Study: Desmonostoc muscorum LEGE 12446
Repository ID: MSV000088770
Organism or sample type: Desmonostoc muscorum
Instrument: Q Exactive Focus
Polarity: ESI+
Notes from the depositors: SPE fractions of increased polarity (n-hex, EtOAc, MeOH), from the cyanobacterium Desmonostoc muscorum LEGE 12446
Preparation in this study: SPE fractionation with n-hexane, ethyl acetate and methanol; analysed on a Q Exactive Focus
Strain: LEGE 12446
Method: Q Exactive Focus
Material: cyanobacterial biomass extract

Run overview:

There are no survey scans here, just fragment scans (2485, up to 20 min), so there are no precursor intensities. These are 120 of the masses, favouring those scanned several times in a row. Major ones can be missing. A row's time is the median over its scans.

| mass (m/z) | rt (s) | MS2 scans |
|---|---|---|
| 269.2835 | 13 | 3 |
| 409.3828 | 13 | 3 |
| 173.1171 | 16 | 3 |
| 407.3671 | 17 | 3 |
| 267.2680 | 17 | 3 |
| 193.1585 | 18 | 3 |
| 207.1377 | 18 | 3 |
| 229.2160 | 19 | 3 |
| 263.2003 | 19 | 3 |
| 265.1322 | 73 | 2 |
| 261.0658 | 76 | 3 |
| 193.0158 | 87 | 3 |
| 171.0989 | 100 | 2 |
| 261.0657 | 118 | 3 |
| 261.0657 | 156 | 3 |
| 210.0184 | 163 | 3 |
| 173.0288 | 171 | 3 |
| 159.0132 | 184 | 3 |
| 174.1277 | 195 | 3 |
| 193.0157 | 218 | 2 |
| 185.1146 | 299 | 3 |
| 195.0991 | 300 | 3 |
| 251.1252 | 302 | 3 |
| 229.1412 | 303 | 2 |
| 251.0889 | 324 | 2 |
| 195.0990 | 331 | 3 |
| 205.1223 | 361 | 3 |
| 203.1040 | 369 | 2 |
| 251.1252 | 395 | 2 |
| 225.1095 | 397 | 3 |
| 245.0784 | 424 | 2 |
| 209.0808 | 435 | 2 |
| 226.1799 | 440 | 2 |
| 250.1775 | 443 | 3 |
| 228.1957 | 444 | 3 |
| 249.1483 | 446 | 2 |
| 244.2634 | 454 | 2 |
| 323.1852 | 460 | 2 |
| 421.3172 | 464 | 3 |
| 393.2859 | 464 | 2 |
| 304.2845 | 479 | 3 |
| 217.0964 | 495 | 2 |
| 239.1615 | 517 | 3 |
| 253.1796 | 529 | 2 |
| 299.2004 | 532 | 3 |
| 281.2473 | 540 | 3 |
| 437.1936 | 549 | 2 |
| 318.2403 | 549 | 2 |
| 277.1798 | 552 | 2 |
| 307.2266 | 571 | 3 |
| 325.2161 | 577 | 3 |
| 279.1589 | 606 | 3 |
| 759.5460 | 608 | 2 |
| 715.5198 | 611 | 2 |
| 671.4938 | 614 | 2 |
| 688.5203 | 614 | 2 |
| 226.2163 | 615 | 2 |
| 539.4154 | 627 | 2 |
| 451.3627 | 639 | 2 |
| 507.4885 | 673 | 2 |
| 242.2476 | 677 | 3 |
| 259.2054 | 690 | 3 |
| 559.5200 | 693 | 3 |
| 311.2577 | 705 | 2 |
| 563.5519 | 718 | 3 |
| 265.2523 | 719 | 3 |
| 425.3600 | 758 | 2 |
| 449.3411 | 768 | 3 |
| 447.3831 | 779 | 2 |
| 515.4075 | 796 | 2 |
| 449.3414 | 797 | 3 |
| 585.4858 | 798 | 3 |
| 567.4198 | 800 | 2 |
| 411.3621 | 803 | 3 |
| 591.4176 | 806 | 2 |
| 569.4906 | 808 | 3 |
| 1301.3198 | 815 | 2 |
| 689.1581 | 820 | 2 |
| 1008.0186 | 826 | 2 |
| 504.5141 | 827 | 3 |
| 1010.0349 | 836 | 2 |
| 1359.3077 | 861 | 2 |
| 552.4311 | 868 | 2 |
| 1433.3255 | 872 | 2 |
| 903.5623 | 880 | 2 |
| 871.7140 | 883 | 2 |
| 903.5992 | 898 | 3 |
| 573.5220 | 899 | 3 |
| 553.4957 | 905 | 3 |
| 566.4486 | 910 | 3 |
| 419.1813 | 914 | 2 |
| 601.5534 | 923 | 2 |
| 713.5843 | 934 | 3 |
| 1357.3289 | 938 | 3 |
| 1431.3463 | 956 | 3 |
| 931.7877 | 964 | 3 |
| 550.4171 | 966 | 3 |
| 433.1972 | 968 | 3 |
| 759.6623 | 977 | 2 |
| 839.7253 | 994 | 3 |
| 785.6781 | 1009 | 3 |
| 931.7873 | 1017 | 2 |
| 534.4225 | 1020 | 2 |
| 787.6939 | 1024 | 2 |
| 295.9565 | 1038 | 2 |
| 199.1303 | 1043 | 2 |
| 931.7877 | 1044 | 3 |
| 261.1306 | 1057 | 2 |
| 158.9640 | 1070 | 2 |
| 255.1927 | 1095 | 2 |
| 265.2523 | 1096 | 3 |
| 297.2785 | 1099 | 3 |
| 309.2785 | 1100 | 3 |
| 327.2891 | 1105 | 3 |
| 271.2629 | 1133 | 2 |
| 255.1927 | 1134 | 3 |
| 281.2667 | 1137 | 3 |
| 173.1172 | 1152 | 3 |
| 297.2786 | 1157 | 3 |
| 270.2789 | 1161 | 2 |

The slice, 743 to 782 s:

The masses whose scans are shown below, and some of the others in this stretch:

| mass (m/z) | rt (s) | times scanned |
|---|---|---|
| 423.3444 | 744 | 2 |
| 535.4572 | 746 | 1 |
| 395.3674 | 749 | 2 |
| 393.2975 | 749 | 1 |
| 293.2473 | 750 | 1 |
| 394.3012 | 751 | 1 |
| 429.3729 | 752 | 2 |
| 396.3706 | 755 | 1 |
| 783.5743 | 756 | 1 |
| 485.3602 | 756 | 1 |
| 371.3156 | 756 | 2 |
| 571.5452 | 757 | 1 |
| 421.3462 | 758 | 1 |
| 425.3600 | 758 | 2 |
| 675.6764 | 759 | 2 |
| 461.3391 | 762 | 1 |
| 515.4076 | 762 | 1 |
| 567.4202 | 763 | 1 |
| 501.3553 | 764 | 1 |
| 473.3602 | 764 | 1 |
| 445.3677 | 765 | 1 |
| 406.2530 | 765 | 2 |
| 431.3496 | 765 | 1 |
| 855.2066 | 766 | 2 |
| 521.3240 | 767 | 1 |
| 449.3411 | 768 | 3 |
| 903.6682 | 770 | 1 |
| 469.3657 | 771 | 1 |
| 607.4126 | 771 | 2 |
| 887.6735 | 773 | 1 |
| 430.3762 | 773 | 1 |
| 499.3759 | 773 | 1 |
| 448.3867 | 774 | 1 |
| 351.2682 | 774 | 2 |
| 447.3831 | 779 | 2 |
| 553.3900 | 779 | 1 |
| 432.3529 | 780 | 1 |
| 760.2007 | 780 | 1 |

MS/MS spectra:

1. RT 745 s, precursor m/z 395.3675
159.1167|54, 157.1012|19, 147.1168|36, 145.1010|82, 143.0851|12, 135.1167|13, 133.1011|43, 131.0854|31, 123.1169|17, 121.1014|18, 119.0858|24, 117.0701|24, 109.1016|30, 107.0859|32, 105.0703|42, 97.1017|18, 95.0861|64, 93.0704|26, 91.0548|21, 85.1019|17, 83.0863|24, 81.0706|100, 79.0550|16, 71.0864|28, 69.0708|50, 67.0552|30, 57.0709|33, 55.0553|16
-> C29H47+; most likely C29H50O2 as [M+H-2H2O]+. No structure assigned. Confidence 0.86. Class: Steroids and steroid derivatives.
Annotated peaks: m/z 55.0553 C4H7+; m/z 57.0709 C4H9+; m/z 67.0552 C5H7+; m/z 69.0708 C5H9+; m/z 71.0864 C5H11+; m/z 79.0550 C6H7+; m/z 81.0706 C6H9+; m/z 83.0863 C6H11+; m/z 85.1019 C6H13+; m/z 91.0548 C7H7+; m/z 93.0704 C7H9+; m/z 95.0861 C7H11+; m/z 97.1017 C7H13+; m/z 105.0703 C8H9+; m/z 107.0859 C8H11+; m/z 109.1016 C8H13+; m/z 117.0701 C9H9+; m/z 119.0858 C9H11+; m/z 121.1014 C9H13+; m/z 123.1169 C9H15+; m/z 131.0854 C10H11+; m/z 133.1011 C10H13+; m/z 135.1167 C10H15+; m/z 145.1010 C11H13+; m/z 147.1168 C11H15+; m/z 157.1012 C12H13+; m/z 159.1167 C12H15+

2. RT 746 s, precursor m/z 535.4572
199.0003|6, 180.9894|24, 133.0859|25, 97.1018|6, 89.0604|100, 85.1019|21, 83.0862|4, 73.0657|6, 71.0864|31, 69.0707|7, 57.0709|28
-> Ion formula C30H63O7+; adduct and structure open. Confidence 0.99. Class: Organooxygen compounds.
Annotated peaks: m/z 57.0709 C4H9+; m/z 69.0707 C5H9+; m/z 71.0864 C5H11+; m/z 73.0657 C4H9O+; m/z 83.0862 C6H11+; m/z 85.1019 C6H13+; m/z 97.1018 C7H13+

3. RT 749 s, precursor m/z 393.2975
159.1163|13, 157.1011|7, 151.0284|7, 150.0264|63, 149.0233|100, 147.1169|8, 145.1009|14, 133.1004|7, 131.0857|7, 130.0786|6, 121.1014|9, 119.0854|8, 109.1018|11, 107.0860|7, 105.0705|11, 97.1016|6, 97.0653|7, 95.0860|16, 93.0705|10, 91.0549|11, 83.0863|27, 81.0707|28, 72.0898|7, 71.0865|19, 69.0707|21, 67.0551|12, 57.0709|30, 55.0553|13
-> Ion formula C22H42NaO4+; adduct and structure open. Confidence 0.98. Class: Fatty Acyls. Another ion of the same compound would help confirm this.
Annotated peaks: m/z 55.0553 C4H7+; m/z 57.0709 C4H9+; m/z 67.0551 C5H7+; m/z 69.0707 C5H9+; m/z 71.0865 C5H11+; m/z 81.0707 C6H9+; m/z 83.0863 C6H11+; m/z 91.0549 C7H7+; m/z 93.0705 C7H9+; m/z 95.0860 C7H11+; m/z 97.0653 C6H9O+; m/z 97.1016 C7H13+; m/z 105.0705 C8H9+; m/z 107.0860 C8H11+; m/z 109.1018 C8H13+; m/z 119.0854 C9H11+; m/z 121.1014 C9H13+; m/z 131.0857 C10H11+; m/z 147.1169 C11H15+; m/z 157.1011 C12H13+

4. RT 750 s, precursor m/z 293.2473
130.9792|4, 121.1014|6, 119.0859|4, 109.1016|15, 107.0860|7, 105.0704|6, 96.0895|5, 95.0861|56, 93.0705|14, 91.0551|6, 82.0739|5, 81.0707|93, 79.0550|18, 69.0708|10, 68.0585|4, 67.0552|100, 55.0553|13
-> C19H33O2+; most likely C19H32O2 as [M+H]+. No structure assigned. Confidence 0.83. Class: Fatty Acyls.
Annotated peaks: m/z 55.0553 C4H7+; m/z 67.0552 C5H7+; m/z 69.0708 C5H9+; m/z 79.0550 C6H7+; m/z 81.0707 C6H9+; m/z 91.0551 C7H7+; m/z 93.0705 C7H9+; m/z 95.0861 C7H11+; m/z 105.0704 C8H9+; m/z 107.0860 C8H11+; m/z 109.1016 C8H13+; m/z 119.0859 C9H11+; m/z 121.1014 C9H13+

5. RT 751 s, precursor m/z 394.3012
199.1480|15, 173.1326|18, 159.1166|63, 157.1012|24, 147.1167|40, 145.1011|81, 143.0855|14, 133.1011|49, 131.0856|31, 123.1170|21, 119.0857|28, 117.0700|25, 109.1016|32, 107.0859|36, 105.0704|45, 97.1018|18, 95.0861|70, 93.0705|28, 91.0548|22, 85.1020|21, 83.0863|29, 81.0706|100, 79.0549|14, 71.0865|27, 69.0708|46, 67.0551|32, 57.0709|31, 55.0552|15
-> Small ions: 123.1170 C9H15+, 119.0857 C9H11+, 117.0700 C9H9+, 109.1016 C8H13+, 107.0859 C8H11+, 105.0704 C8H9+, 97.1018 C7H13+, 95.0861 C7H11+, 93.0705 C7H9+, 91.0548 C7H7+, 85.1020 C6H13+, 83.0863 C6H11+, 81.0706 C6H9+, 79.0549 C6H7+, 71.0865 C5H11+, 69.0708 C5H9+, 67.0551 C5H7+. Commonly read as 91.0548 (benzyl or tropylium), though other structures fit. No formula scored well. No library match.

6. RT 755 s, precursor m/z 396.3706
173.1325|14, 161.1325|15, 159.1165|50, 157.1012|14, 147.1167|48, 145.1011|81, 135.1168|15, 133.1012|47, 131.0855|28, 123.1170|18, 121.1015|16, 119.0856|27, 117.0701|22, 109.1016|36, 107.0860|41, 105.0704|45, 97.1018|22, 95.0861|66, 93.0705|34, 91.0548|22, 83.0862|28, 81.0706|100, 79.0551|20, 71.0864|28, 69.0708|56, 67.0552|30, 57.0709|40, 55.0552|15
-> C29H47+; most likely C29H50O2 as [M+H-2H2O]+. No structure assigned. Confidence 0.78. Class: Steroids and steroid derivatives. The selected precursor is its M+1 isotope peak.

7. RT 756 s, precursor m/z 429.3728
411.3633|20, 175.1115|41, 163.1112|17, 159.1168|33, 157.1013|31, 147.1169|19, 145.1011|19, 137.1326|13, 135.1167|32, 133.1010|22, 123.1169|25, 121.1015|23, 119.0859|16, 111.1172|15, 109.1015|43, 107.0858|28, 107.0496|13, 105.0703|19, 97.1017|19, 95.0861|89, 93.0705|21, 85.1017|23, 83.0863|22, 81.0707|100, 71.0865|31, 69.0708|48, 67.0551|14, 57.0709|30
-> [M+H]+ of C29H48O2; a weak lead is CCC(CCC(C)C1CCC2C3C(=O)C=C4CC(O)CCC4(C)C3CCC12C)C(C)C or something close to it. Confidence 0.51. Class: Steroids and steroid derivatives.
Chance of each structure for C29H48O2 [M+H]+: CCC(CCC(C)C1CCC2C3C(=O)C=C4CC(O)CCC4(C)C3CCC12C)C(C)C 34%; Stigmastane-3,6-dione, CCC(CCC(C)C1CCC2C3CC(=O)C4CC(=O)CCC4(C)C3CCC12C)C(C)C 8%; CCC(CCC(C)C1CCC2C3C(C=O)=C4CC(O)CCC4(C)C3CCC12C)C(C)C 4%; CCC(CCC(C)C1CCC2C3C(=O)C(=O)C4CCCCC4(C)C3CCC12C)C(C)C 3%; none of these 51%
Annotated peaks: m/z 57.0709 C4H9+; m/z 67.0551 C5H7+; m/z 69.0708 C5H9+; m/z 71.0865 C5H11+; m/z 81.0707 C6H9+; m/z 83.0863 C6H11+; m/z 85.1017 C6H13+; m/z 93.0705 C7H9+; m/z 95.0861 C7H11+; m/z 97.1017 C7H13+; m/z 105.0703 C8H9+; m/z 107.0496 C7H7O+; m/z 107.0858 C8H11+; m/z 109.1015 C8H13+; m/z 111.1172 C8H15+; m/z 119.0859 C9H11+; m/z 121.1015 C9H13+; m/z 123.1169 C9H15+; m/z 133.1010 C10H13+; m/z 135.1167 C10H15+; m/z 137.1326 C10H17+; m/z 145.1011 C11H13+; m/z 147.1169 C11H15+; m/z 157.1013 C12H13+; m/z 159.1168 C12H15+; m/z 411.3633 C29H47O+

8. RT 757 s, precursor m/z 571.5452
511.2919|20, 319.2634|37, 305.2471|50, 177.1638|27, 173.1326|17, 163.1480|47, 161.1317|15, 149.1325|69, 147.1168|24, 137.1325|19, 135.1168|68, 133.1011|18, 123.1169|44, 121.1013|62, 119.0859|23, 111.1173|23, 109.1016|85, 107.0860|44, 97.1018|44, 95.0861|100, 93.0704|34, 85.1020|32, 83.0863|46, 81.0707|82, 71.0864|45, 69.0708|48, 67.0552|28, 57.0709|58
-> Formula candidates: C39H71O2+ 0.70. The first would be C39H70O2 as [M+H]+. Under C39H71O2+: assigned ions: 177.1638 C13H21+, 173.1326 C13H17+, 149.1325 C11H17+, 147.1168 C11H15+, 137.1325 C10H17+, 135.1168 C10H15+, 133.1011 C10H13+, 123.1169 C9H15+, 121.1013 C9H13+, 119.0859 C9H11+, 111.1173 C8H15+, 109.1016 C8H13+, 107.0860 C8H11+, 97.1018 C7H13+, 95.0861 C7H11+, 93.0704 C7H9+, 85.1020 C6H13+, 83.0863 C6H11+, 81.0707 C6H9+, 71.0864 C5H11+, 69.0708 C5H9+, 67.0552 C5H7+, 57.0709 C4H9+. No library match.

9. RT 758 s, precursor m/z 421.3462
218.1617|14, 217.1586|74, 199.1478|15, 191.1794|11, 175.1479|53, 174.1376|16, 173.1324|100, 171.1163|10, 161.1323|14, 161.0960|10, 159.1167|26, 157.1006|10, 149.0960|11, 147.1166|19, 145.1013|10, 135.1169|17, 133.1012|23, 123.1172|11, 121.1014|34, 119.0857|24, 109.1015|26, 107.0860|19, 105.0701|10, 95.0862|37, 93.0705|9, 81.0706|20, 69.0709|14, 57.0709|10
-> Small ions: 123.1172 C9H15+, 121.1014 C9H13+, 119.0857 C9H11+, 109.1015 C8H13+, 107.0860 C8H11+, 105.0701 C8H9+, 95.0862 C7H11+, 93.0705 C7H9+, 81.0706 C6H9+, 69.0709 C5H9+. No formula scored well. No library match.

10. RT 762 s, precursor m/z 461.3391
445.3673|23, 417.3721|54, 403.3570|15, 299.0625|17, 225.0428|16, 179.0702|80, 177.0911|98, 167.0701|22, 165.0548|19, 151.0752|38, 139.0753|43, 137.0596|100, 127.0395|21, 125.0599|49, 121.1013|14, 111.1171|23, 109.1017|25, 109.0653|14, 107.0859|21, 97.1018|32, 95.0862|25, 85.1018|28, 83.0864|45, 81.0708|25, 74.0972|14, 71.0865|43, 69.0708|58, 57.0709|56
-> Small ions: 127.0395 C6H7O3+, 121.1013 C9H13+, 111.1171 C8H15+, 109.1017 C8H13+, 109.0653 C7H9O+, 107.0859 C8H11+, 97.1018 C7H13+, 95.0862 C7H11+, 85.1018 C6H13+, 83.0864 C6H11+, 81.0708 C6H9+, 74.0972 C4H12N+, 71.0865 C5H11+, 69.0708 C5H9+. No formula scored well. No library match.

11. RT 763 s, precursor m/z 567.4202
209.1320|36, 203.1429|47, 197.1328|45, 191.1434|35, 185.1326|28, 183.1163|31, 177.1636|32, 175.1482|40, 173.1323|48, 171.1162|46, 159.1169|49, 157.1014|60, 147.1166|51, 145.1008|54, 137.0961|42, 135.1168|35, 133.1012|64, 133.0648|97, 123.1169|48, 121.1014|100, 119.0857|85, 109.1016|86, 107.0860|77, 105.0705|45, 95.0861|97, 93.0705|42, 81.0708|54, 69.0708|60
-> Ion formula C40H55O2+; adduct and structure open. Confidence 0.99. Class: Prenol lipids.
Annotated peaks: m/z 69.0708 C5H9+; m/z 81.0708 C6H9+; m/z 93.0705 C7H9+; m/z 95.0861 C7H11+; m/z 105.0705 C8H9+; m/z 107.0860 C8H11+; m/z 109.1016 C8H13+; m/z 119.0857 C9H11+; m/z 121.1014 C9H13+; m/z 123.1169 C9H15+; m/z 133.0648 C9H9O+; m/z 133.1012 C10H13+; m/z 135.1168 C10H15+; m/z 137.0961 C9H13O+; m/z 157.1014 C12H13+; m/z 159.1169 C12H15+; m/z 175.1482 C13H19+; m/z 185.1326 C14H17+; m/z 191.1434 C13H19O+; m/z 197.1328 C15H17+

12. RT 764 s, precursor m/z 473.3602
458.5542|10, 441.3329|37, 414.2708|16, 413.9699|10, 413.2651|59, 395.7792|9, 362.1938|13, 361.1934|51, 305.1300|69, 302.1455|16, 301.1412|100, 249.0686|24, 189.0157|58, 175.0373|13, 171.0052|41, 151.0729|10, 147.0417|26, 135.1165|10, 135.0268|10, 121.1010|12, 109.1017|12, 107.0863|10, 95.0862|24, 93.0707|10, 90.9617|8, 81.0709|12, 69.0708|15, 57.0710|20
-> Small ions: 109.1017 C8H13+, 107.0863 C8H11+, 95.0862 C7H11+, 93.0707 C7H9+, 81.0709 C6H9+, 69.0708 C5H9+. No formula scored well. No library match.

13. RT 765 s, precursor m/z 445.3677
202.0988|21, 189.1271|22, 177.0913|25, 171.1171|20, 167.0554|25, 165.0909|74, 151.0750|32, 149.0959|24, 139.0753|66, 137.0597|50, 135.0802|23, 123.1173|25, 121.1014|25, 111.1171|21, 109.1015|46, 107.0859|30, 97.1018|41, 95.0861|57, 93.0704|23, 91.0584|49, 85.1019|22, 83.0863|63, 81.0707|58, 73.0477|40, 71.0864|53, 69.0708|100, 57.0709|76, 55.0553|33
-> Ion formula C29H49O3+; adduct and structure open. Confidence 0.98.
Chance of each structure for C29H48O3 [M+H]+: CC(=CC(=O)c1c(C)c(O)c(C)c(C)c1O)CCCC(C)CCCC(C)CCCC(C)C 6%; CC(=CCC1=C(C)C(=O)C2(C)OC2(C)C1=O)CCCC(C)CCCC(C)CCCC(C)C 3%; Cc1c(C)c2c(c(C=O)c1O)CCC(C)(CCCC(C)CCCC(C)CCCC(C)C)O2 3%; Cc1cc2c(c(C)c1O)C(=O)CC(C)(CCCC(C)CCCC(C)CCCCC(C)C)O2 (in silico) 3%; none of these 85%
Annotated peaks: m/z 55.0553 C4H7+; m/z 57.0709 C4H9+; m/z 69.0708 C5H9+; m/z 71.0864 C5H11+; m/z 81.0707 C6H9+; m/z 83.0863 C6H11+; m/z 85.1019 C6H13+; m/z 93.0704 C7H9+; m/z 95.0861 C7H11+; m/z 97.1018 C7H13+; m/z 107.0859 C8H11+; m/z 109.1015 C8H13+; m/z 111.1171 C8H15+; m/z 121.1014 C9H13+; m/z 123.1173 C9H15+; m/z 137.0597 C8H9O2+; m/z 139.0753 C8H11O2+; m/z 171.1171 C13H15+; m/z 177.0913 C11H13O2+

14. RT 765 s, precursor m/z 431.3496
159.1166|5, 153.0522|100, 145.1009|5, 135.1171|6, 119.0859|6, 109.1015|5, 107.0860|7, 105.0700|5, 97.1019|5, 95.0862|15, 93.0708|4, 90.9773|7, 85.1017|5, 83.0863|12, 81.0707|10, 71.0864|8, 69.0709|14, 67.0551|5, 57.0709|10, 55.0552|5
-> Small ions: 135.1171 C10H15+, 119.0859 C9H11+, 107.0860 C8H11+, 97.1019 C7H13+, 95.0862 C7H11+, 85.1017 C6H13+, 83.0863 C6H11+, 81.0707 C6H9+, 71.0864 C5H11+. No formula scored well. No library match.

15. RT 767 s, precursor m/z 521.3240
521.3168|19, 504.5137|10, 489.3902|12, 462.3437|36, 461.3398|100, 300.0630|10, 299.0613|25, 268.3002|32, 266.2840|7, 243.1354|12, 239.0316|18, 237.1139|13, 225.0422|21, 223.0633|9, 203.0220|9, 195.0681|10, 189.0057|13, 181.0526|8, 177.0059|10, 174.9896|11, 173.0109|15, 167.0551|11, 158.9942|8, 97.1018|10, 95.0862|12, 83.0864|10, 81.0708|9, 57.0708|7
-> Small ions: 97.1018 C7H13+, 95.0862 C7H11+, 83.0864 C6H11+, 81.0708 C6H9+, 57.0708 C4H9+. No formula scored well. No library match.

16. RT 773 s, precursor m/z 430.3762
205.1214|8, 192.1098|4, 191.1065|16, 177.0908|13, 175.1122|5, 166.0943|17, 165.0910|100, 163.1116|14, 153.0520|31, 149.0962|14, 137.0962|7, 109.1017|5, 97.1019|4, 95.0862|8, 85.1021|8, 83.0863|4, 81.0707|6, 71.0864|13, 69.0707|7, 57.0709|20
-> Small ions: 95.0862 C7H11+, 85.1021 C6H13+, 81.0707 C6H9+, 71.0864 C5H11+, 69.0707 C5H9+. No formula scored well. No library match.

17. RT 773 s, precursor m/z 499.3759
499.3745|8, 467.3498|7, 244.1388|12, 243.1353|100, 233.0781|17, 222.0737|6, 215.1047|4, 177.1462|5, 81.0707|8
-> Ion formula probably C30H52NaO4+.

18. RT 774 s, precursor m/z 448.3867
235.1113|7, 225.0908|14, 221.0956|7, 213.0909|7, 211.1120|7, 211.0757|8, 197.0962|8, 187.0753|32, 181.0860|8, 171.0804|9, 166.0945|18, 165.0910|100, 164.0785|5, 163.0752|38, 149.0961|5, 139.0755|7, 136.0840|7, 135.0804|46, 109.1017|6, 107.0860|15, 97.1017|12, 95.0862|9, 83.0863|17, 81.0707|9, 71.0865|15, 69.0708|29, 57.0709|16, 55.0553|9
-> Small ions: 109.1017 C8H13+, 107.0860 C8H11+, 97.1017 C7H13+, 95.0862 C7H11+, 83.0863 C6H11+, 81.0707 C6H9+, 71.0865 C5H11+, 69.0708 C5H9+. No formula scored well. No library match.

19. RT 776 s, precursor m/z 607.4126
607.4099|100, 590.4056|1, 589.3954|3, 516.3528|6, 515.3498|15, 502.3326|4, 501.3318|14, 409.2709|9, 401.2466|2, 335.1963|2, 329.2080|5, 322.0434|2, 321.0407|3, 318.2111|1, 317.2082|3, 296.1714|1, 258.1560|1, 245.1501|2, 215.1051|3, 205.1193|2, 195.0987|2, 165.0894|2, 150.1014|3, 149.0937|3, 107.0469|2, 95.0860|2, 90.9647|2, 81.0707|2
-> Small ions: 95.0860 C7H11+, 81.0707 C6H9+. No formula scored well. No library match.

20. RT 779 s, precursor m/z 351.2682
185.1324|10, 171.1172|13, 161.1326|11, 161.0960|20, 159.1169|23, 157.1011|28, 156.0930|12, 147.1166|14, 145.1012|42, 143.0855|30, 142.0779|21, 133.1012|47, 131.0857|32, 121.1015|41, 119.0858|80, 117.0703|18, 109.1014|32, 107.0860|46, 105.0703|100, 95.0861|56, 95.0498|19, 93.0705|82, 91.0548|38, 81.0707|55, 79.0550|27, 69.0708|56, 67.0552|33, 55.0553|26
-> Ion formula C25H35O+; adduct and structure open. Confidence 1.00. Class: Prenol lipids.
Annotated peaks: m/z 55.0553 C4H7+; m/z 67.0552 C5H7+; m/z 69.0708 C5H9+; m/z 79.0550 C6H7+; m/z 81.0707 C6H9+; m/z 91.0548 C7H7+; m/z 93.0705 C7H9+; m/z 95.0498 C6H7O+; m/z 95.0861 C7H11+; m/z 105.0703 C8H9+; m/z 107.0860 C8H11+; m/z 109.1014 C8H13+; m/z 117.0703 C9H9+; m/z 119.0858 C9H11+; m/z 121.1015 C9H13+; m/z 131.0857 C10H11+; m/z 133.1012 C10H13+; m/z 142.0779 C11H10+•; m/z 143.0855 C11H11+; m/z 145.1012 C11H13+; m/z 147.1166 C11H15+; m/z 157.1011 C12H13+; m/z 159.1169 C12H15+; m/z 161.0960 C11H13O+; m/z 161.1326 C12H17+; m/z 171.1172 C13H15+

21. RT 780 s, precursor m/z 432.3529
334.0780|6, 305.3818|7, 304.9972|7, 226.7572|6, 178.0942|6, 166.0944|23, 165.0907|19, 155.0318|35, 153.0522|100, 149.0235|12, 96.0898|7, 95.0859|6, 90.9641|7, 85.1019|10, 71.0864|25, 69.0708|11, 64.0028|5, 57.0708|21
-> Small ions: 95.0859 C7H11+, 85.1019 C6H13+, 71.0864 C5H11+, 69.0708 C5H9+. No formula scored well. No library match.

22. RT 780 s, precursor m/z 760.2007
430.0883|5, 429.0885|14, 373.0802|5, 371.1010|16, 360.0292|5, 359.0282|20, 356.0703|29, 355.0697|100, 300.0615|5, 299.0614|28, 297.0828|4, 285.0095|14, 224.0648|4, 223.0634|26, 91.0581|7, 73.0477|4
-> Reads as siloxane background ion. Confidence 0.95.

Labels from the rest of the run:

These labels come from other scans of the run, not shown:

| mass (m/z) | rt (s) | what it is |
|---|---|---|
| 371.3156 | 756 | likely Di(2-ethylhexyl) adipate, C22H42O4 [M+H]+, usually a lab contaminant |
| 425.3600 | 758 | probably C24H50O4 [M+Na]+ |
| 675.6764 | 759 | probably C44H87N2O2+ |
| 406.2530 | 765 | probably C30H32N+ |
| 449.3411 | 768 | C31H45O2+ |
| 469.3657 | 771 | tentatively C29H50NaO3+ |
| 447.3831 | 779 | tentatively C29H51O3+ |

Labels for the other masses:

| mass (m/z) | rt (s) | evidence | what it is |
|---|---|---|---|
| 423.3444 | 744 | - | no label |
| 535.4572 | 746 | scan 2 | C30H63O7+ |
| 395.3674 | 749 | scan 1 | probably C29H50O2 [M+H-2H2O]+ |
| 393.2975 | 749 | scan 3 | probably C22H42NaO4+ |
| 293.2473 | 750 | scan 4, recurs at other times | probably C19H32O2 [M+H]+ (perhaps background, or a peak's tail) |
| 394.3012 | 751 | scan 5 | no label |
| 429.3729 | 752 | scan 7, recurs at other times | tentatively CCC(CCC(C)C1CCC2C3C(=O)C=C4CC(O)CCC4(C)C3CCC12C)C(C)C or an isomer, C29H48O2 [M+H]+ (perhaps background, or a peak's tail) |
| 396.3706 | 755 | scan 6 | perhaps an isotope peak of C29H47+ |
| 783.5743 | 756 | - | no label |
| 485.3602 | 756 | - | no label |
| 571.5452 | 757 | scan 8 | no label |
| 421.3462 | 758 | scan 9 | no label |
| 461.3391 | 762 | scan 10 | no label |
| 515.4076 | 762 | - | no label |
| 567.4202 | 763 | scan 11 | C40H55O2+ |
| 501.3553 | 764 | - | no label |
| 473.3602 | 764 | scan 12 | no label |
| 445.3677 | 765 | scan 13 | C29H49O3+ |
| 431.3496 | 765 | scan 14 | no label |
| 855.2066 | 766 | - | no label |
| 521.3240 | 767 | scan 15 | no label |
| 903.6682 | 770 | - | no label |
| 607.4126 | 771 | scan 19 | no label |
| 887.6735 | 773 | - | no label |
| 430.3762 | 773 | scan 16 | no label |
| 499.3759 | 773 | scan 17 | tentatively C30H52NaO4+ |
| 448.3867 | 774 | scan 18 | no label |
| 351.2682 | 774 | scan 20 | C25H35O+ |
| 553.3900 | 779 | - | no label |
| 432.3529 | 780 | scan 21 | no label |
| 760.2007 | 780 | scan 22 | probably a siloxane background ion |